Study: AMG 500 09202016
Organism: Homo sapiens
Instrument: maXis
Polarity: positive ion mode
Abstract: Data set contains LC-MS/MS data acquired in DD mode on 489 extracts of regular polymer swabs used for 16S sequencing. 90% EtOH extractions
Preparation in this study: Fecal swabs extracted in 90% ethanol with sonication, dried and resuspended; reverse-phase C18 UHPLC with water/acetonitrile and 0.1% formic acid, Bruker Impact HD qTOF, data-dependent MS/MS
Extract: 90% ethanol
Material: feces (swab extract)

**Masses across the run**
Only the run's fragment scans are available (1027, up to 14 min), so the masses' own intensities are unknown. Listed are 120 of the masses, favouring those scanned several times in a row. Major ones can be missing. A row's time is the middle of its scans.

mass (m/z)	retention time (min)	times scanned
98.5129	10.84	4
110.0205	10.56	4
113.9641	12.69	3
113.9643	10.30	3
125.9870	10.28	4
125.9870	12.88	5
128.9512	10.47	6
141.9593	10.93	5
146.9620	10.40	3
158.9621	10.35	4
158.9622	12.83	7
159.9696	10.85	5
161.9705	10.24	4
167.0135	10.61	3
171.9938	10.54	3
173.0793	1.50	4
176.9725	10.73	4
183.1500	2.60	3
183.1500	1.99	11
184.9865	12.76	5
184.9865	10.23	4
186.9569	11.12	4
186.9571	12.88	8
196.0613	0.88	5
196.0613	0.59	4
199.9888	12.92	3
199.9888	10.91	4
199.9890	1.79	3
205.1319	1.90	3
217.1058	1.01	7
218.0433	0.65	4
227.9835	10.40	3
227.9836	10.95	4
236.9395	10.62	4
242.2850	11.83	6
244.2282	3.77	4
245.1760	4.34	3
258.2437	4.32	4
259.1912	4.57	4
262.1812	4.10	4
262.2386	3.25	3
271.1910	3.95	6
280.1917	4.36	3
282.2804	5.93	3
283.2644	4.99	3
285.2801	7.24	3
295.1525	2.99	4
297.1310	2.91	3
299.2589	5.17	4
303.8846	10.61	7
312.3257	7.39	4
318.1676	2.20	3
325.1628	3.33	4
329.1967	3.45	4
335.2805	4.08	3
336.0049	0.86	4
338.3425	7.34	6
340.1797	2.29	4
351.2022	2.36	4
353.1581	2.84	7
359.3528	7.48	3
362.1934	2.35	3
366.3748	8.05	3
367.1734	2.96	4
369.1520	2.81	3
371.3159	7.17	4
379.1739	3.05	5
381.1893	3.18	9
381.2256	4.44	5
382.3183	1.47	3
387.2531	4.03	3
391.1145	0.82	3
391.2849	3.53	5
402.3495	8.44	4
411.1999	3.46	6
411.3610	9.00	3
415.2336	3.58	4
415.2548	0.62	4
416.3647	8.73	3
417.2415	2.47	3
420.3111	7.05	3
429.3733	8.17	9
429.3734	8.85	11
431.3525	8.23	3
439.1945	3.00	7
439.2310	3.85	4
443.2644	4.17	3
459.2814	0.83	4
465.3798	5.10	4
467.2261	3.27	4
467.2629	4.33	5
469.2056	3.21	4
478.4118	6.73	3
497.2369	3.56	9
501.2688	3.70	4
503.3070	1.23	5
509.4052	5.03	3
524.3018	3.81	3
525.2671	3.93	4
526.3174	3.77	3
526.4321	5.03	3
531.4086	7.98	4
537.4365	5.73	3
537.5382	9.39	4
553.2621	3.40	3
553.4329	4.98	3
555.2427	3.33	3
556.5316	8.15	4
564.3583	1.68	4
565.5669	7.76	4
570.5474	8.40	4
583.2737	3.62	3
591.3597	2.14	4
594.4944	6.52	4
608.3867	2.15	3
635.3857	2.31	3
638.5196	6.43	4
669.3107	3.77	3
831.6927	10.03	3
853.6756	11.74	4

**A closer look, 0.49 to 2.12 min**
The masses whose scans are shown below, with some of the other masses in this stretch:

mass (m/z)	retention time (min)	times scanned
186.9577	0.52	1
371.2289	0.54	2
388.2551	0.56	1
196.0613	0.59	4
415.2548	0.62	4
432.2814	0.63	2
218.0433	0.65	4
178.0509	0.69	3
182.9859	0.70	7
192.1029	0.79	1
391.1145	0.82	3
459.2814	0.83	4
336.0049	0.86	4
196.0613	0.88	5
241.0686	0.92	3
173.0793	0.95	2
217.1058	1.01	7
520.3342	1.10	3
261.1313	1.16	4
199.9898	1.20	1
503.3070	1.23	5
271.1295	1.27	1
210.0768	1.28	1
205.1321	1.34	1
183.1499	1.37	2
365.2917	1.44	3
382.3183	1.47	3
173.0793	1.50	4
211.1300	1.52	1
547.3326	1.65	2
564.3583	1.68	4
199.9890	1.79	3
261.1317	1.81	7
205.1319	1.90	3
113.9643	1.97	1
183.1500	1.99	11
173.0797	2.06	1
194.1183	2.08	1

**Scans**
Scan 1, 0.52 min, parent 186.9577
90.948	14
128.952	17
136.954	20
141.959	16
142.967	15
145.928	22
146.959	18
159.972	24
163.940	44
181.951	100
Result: Likely inorganic or metal-containing ion.

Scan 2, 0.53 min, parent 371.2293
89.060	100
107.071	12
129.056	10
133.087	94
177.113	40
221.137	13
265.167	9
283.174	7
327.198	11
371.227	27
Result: Best ion formula, uncertain: C16H35O9+. A better scan would help confirm this.
Peaks: 89.060 C4H9O2+ | 107.071 C4H11O3+ | 177.113 C8H17O4+ | 221.137 C10H21O5+ | 283.174 C12H27O7+ | 371.227 C16H35O9+ precursor

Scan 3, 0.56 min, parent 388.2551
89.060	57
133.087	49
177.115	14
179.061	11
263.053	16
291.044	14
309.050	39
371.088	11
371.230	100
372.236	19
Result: The ion is C16H38NO9+.

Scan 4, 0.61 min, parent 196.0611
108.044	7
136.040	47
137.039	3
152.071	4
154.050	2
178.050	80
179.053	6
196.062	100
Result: Level 2: N-Acetyl Mesalazine | C9H9NO4 | [M+H]+ | CC(=O)Nc1ccc(O)c(C(=O)O)c1.
Peaks: 108.044 C6H6NO+ | 136.040 C7H6NO2+ | 152.071 C8H10NO2+ | 154.050 C7H8NO3+ | 178.050 C9H8NO3+ | 196.062 C9H10NO4+ precursor

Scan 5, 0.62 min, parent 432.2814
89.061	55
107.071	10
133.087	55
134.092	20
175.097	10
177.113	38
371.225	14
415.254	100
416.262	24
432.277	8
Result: [M+NH4]+ of C18H38O10, probably Nonaethylene glycol, OCCOCCOCCOCCOCCOCCOCCOCCOCCO.
Possible structures for C18H38O10 [M+NH4]+ (probability): Nonaethylene glycol, OCCOCCOCCOCCOCCOCCOCCOCCOCCO: 0.83 | something else: 0.17
Peaks: 89.061 C4H9O2+ (*CCOCCO) | 107.071 C4H11O3+ (*OCCOCCO) | 133.087 C6H13O3+ (*CCOCCOCCO) | 175.097 C8H15O4+ | 371.225 C16H35O9+ (*OCCOCCOCCOCCOCCOCCOCCOCCO) | 415.254 C18H39O10+ | 432.277 C18H42NO10+ precursor

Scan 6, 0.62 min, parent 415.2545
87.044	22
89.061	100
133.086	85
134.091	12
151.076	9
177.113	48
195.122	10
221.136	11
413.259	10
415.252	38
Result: Appears at about the same time as scan 5, and the two masses fit one molecule, C18H38O10, as [M+NH4]+ there and [M+H]+ here. [M+H]+ of C18H38O10, probably Nonaethylene glycol, OCCOCCOCCOCCOCCOCCOCCOCCOCCO.
Possible structures for C18H38O10 [M+H]+ (probability): Nonaethylene glycol, OCCOCCOCCOCCOCCOCCOCCOCCOCCO: 0.82 | OCCOCCOCCOCC(COCCO)COCCOCCOCCO: 0.04 | something else: 0.14
Peaks: 87.044 C4H7O2+ | 89.061 C4H9O2+ (*CCOCCO) | 133.086 C6H13O3+ (*CCOCCOCCO) | 151.076 C9H11O2+ | 195.122 C8H19O5+ (*OCCOCCOCCOCCO) | 415.252 C18H39O10+ precursor

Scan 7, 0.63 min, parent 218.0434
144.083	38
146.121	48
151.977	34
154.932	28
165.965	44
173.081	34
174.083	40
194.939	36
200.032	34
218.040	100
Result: Appears at about the same time as scan 4, and the two masses fit one molecule, C9H9NO4, as [M+H]+ there and [M+Na]+ here. That would make the ion C9H9NNaO4+.

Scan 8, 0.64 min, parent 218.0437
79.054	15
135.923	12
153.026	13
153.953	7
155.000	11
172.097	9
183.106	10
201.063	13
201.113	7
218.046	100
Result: Elutes with scan 4, and the two masses fit one molecule, C9H9NO4, as [M+H]+ there and [M+Na]+ here. The ion is then C9H9NNaO4+.

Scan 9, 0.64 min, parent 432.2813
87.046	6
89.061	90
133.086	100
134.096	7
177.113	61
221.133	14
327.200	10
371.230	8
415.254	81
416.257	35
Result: [M+NH4]+ of C18H38O10, probably Nonaethylene glycol, OCCOCCOCCOCCOCCOCCOCCOCCOCCO.
Possible structures for C18H38O10 [M+NH4]+ (probability): Nonaethylene glycol, OCCOCCOCCOCCOCCOCCOCCOCCOCCO: 0.83 | something else: 0.17
Peaks: 89.061 C4H9O2+ (*CCOCCO) | 133.086 C6H13O3+ (*CCOCCOCCO) | 177.113 C8H17O4+ (*CCOCCOCCOCCO) | 221.133 C17H17+ | 327.200 C14H31O8+ (*OCCOCCOCCOCCOCCOCCOCCO) | 415.254 C18H39O10+

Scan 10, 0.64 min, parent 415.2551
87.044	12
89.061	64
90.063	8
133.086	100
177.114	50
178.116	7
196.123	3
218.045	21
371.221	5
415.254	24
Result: Elutes with scan 5, and the two masses fit one molecule, C18H38O10, as [M+NH4]+ there and [M+H]+ here. [M+H]+ of C18H38O10, probably Nonaethylene glycol, OCCOCCOCCOCCOCCOCCOCCOCCOCCO. Likely class: Organooxygen compounds. A better scan would help confirm this.
Possible structures for C18H38O10 [M+H]+ (probability): Nonaethylene glycol, OCCOCCOCCOCCOCCOCCOCCOCCOCCO: 0.87 | something else: 0.13
Peaks: 87.044 C4H7O2+ | 89.061 C4H9O2+ (*CCOCCO) | 133.086 C6H13O3+ (*CCOCCOCCO) | 415.254 C18H39O10+ precursor

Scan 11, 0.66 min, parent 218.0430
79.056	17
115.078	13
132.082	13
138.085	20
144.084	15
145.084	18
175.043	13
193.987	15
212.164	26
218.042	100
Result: Appears at about the same time as scan 4, and together they fit one molecule, C9H9NO4, as [M+H]+ there and [M+Na]+ here. The ion is then C9H9NNaO4+.

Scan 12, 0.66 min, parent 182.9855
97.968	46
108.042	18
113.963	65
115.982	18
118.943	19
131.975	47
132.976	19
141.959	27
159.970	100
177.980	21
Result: Likely inorganic or metal-containing ion.

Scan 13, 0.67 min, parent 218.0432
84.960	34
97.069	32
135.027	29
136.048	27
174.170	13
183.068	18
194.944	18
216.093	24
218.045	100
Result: Comes out with scan 4, and together they fit one molecule, C9H9NO4, as [M+H]+ there and [M+Na]+ here. So this ion is probably C9H9NNaO4+.

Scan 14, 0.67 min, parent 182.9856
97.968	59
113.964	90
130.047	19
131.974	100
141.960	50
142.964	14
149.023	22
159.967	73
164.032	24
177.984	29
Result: Likely inorganic or metal-containing ion.

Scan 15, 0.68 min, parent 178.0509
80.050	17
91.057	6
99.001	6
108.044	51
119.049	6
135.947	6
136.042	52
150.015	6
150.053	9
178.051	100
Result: Best ion formula, uncertain: C9H8NO3+. A better scan would help confirm this.

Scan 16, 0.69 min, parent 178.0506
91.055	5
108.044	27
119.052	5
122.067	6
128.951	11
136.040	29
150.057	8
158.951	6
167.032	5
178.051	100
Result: Mass differences fit CO to 150.057, C2H2O to 136.040. Low-mass fragments fit 91.055 C7H7+.

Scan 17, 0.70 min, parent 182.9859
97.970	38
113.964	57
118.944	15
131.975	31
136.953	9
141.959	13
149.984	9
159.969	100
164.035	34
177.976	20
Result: Likely inorganic or metal-containing ion.

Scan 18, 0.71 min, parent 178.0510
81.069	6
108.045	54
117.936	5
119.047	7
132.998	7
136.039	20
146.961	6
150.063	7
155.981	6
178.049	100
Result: Best ion formula, uncertain: C9H8NO3+. A better scan would help confirm this.
Possible structures for C9H9NO4 [M+H-H2O]+ (probability): N-Acetyl Mesalazine, CC(=O)Nc1ccc(O)c(C(=O)O)c1: 0.41 | something else: 0.59
Peaks: 108.045 C6H6NO+ | 136.039 C7H6NO2+ | 178.049 C9H8NO3+ precursor

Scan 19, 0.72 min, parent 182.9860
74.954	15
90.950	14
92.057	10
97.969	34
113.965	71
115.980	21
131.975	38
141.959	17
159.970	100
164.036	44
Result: Likely inorganic or metal-containing ion.

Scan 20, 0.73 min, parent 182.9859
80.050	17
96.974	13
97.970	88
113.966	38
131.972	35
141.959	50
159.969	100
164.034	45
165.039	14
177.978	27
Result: Likely inorganic or metal-containing ion.

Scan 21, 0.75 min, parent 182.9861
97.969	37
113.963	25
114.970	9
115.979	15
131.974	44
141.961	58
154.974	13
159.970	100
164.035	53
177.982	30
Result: Likely inorganic or metal-containing ion.

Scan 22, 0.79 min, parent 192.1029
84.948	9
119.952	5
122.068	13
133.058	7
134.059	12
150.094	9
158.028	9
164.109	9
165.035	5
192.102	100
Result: Best ion formula, uncertain: C11H14NO2+. A better scan would help confirm this.

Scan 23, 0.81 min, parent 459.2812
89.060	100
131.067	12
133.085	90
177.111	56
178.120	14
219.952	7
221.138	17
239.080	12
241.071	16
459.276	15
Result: Tentatively decaethylene glycol, OCCOCCOCCOCCOCCOCCOCCOCCOCCOCCO (C20H42O11, [M+H]+). Likely class: Organooxygen compounds.
Possible structures for C20H42O11 [M+H]+ (probability): decaethylene glycol, OCCOCCOCCOCCOCCOCCOCCOCCOCCOCCO: 0.62 | something else: 0.38
Peaks: 89.060 C4H9O2+ | 133.085 C6H13O3+ | 177.111 C8H17O4+ | 221.138 C10H21O5+ | 241.071 C11H13O6+ | 459.276 C20H43O11+ precursor

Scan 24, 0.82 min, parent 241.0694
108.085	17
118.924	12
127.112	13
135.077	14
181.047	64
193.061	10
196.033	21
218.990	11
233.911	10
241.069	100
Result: The ion is C9H14NaO6+. A better scan would help confirm this.

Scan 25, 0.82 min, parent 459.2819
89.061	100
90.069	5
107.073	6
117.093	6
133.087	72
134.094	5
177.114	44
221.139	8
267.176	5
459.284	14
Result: The ion is C20H43O11+. A better scan would help confirm this.

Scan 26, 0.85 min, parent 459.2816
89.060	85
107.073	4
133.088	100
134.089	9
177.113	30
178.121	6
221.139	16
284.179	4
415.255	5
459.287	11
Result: The ion is C20H43O11+. A better scan would help confirm this.
Peaks: 89.060 C4H9O2+ | 177.113 C8H17O4+ | 221.139 C10H21O5+ | 415.255 C18H39O10+

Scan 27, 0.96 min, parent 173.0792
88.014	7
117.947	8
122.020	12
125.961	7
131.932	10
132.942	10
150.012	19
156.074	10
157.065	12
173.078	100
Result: Best ion formula, uncertain: C6H14NaO4+. Another ion of the same compound would help confirm this.

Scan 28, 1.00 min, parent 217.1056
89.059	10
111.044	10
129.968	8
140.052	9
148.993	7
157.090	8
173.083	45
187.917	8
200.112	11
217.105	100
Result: Best ion formula, uncertain: C9H14N4NaO+. A better scan would help confirm this.

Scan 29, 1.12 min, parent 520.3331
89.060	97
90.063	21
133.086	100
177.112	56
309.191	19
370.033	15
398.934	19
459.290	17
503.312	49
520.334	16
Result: [M+NH4]+ of C22H46O12, probably undecaethylene glycol, OCCOCCOCCOCCOCCOCCOCCOCCOCCOCCOCCO.

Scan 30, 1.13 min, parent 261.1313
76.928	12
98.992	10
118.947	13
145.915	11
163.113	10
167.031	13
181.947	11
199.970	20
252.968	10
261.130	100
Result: The ion is C10H22NaO6+. Another ion of the same compound would help confirm this.

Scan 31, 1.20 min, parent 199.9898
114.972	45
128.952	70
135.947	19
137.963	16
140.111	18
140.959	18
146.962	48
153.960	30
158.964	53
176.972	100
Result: Likely inorganic or metal-containing ion.

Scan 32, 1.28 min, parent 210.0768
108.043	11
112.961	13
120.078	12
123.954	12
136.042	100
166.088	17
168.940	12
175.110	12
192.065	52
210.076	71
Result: Ion C10H12NO4+, likely [M+H]+ of C10H11NO4; structure open. Much of the strong signal is not assigned to this ion.

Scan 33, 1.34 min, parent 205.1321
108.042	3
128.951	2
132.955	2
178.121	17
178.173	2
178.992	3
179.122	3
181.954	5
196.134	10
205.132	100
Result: Best ion formula, uncertain: C10H18N2NaO+. A better scan would help confirm this.

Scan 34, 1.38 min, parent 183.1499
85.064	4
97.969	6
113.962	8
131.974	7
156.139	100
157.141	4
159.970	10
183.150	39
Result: Ion C10H19N2O+, likely [M+H]+ of C10H18N2O; structure open. A better scan would help confirm this.
Peaks: 85.064 C5H9O+ | 156.139 C9H18NO+ | 183.150 C10H19N2O+ precursor

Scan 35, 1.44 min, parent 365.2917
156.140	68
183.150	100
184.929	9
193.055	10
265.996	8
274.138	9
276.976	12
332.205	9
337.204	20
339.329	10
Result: Comes out with scan 34, and together they fit one molecule, C10H18N2O, as [M+H]+ there and [2M+H]+ here. The ion is then C20H37N4O2+.

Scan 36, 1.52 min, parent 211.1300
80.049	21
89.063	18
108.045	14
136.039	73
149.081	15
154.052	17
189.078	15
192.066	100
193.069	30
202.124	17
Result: Unassigned.

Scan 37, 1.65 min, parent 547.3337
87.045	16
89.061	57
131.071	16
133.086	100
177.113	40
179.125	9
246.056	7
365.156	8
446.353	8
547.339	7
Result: [M+H]+ of C24H50O13, probably dodecaethylene glycol, OCCOCCOCCOCCOCCOCCOCCOCCOCCOCCOCCOCCO. Likely class: Organooxygen compounds.
Possible structures for C24H50O13 [M+H]+ (probability): dodecaethylene glycol, OCCOCCOCCOCCOCCOCCOCCOCCOCCOCCOCCOCCO: 0.83 | OCCOCCOCCOCCOCCOCCCCOCCOCCOCCOCCOCCOO: 0.03 | something else: 0.14
Peaks: 87.045 C4H7O2+ | 89.061 C4H9O2+ (*CCOCCO) | 131.071 C6H11O3+ | 133.086 C6H13O3+ (*CCOCCOCCO)

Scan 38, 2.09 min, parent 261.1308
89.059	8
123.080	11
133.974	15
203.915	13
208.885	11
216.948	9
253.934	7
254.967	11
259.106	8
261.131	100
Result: The ion is C10H22NaO6+. Another ion of the same compound would help confirm this.

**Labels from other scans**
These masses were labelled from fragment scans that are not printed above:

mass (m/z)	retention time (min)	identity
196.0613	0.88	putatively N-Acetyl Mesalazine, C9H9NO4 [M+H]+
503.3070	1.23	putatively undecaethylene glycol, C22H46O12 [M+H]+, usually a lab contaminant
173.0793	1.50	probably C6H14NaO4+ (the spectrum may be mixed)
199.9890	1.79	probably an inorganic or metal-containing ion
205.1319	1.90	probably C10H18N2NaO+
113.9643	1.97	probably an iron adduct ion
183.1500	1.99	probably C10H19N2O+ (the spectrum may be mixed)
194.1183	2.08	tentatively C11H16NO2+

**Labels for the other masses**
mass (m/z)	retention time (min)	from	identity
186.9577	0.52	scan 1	probably an inorganic or metal-containing ion
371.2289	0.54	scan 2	tentatively C16H35O9+, in a PEG-type series, so probably a contaminant
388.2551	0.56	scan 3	probably C16H38NO9+
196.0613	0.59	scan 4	putatively N-Acetyl Mesalazine, C9H9NO4 [M+H]+
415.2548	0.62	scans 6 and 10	likely Nonaethylene glycol, C18H38O10 [M+H]+, usually a lab contaminant
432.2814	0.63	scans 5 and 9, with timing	probably [M+NH4]+ of the molecule that gives 415.2548 (likely Nonaethylene glycol), usually a lab contaminant
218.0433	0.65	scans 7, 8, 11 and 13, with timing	probably [M+Na]+ of the molecule that gives 196.0613 (putatively N-Acetyl Mesalazine)
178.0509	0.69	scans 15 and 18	tentatively C9H8NO3+
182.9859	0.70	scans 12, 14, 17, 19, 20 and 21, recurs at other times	probably an inorganic or metal-containing ion (perhaps background, or a peak's tail)
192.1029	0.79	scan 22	tentatively C11H14NO2+
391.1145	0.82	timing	probably [2M+H]+ of the molecule that gives 196.0613 (putatively N-Acetyl Mesalazine)
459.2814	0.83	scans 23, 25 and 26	tentatively decaethylene glycol, C20H42O11 [M+H]+, usually a lab contaminant
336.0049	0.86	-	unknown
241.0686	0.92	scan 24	probably C9H14NaO6+
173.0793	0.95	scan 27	tentatively C6H14NaO4+
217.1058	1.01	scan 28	tentatively C9H14N4NaO+
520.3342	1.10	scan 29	likely undecaethylene glycol, C22H46O12 [M+NH4]+, usually a lab contaminant
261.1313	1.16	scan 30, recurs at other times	probably C10H22NaO6+ (perhaps background, or a peak's tail)
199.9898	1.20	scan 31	probably an inorganic or metal-containing ion
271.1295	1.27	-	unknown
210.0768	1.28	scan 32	probably C10H11NO4 [M+H]+ (the spectrum may be mixed)
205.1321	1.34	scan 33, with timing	probably [M+Na]+ of the molecule that gives 183.1499 (C10H18N2O)
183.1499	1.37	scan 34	probably C10H18N2O [M+H]+
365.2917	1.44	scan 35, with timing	probably [2M+H]+ of the molecule that gives 183.1499 (C10H18N2O)
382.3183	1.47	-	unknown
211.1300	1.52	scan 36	unknown
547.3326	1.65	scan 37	likely dodecaethylene glycol, C24H50O13 [M+H]+, usually a lab contaminant
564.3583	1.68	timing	probably [M+NH4]+ of the molecule that gives 547.3326 (likely dodecaethylene glycol), usually a lab contaminant
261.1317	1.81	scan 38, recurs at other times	probably C10H22NaO6+ (perhaps background, or a peak's tail)
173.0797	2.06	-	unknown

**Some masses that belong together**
- At 0.59 min, 2 masses probably come from one molecule, putatively N-Acetyl Mesalazine (C9H9NO4): 196.0613 [M+H]+ and 218.0433 [M+Na]+.
- At 0.62 min, 2 masses probably come from one molecule, likely Nonaethylene glycol (C18H38O10), usually a lab contaminant: 415.2548 [M+H]+ and 432.2814 [M+NH4]+.
- At 0.88 min, 2 masses probably come from one molecule, putatively N-Acetyl Mesalazine (C9H9NO4): 196.0613 [M+H]+ and 391.1145 [2M+H]+.
- At 1.37 min, 3 masses probably come from one molecule, C10H18N2O: 183.1499 [M+H]+, 205.1321 [M+Na]+ and 365.2917 [2M+H]+.
- At 1.65 min, 2 masses probably come from one molecule, likely dodecaethylene glycol (C24H50O13), usually a lab contaminant: 547.3326 [M+H]+ and 564.3583 [M+NH4]+.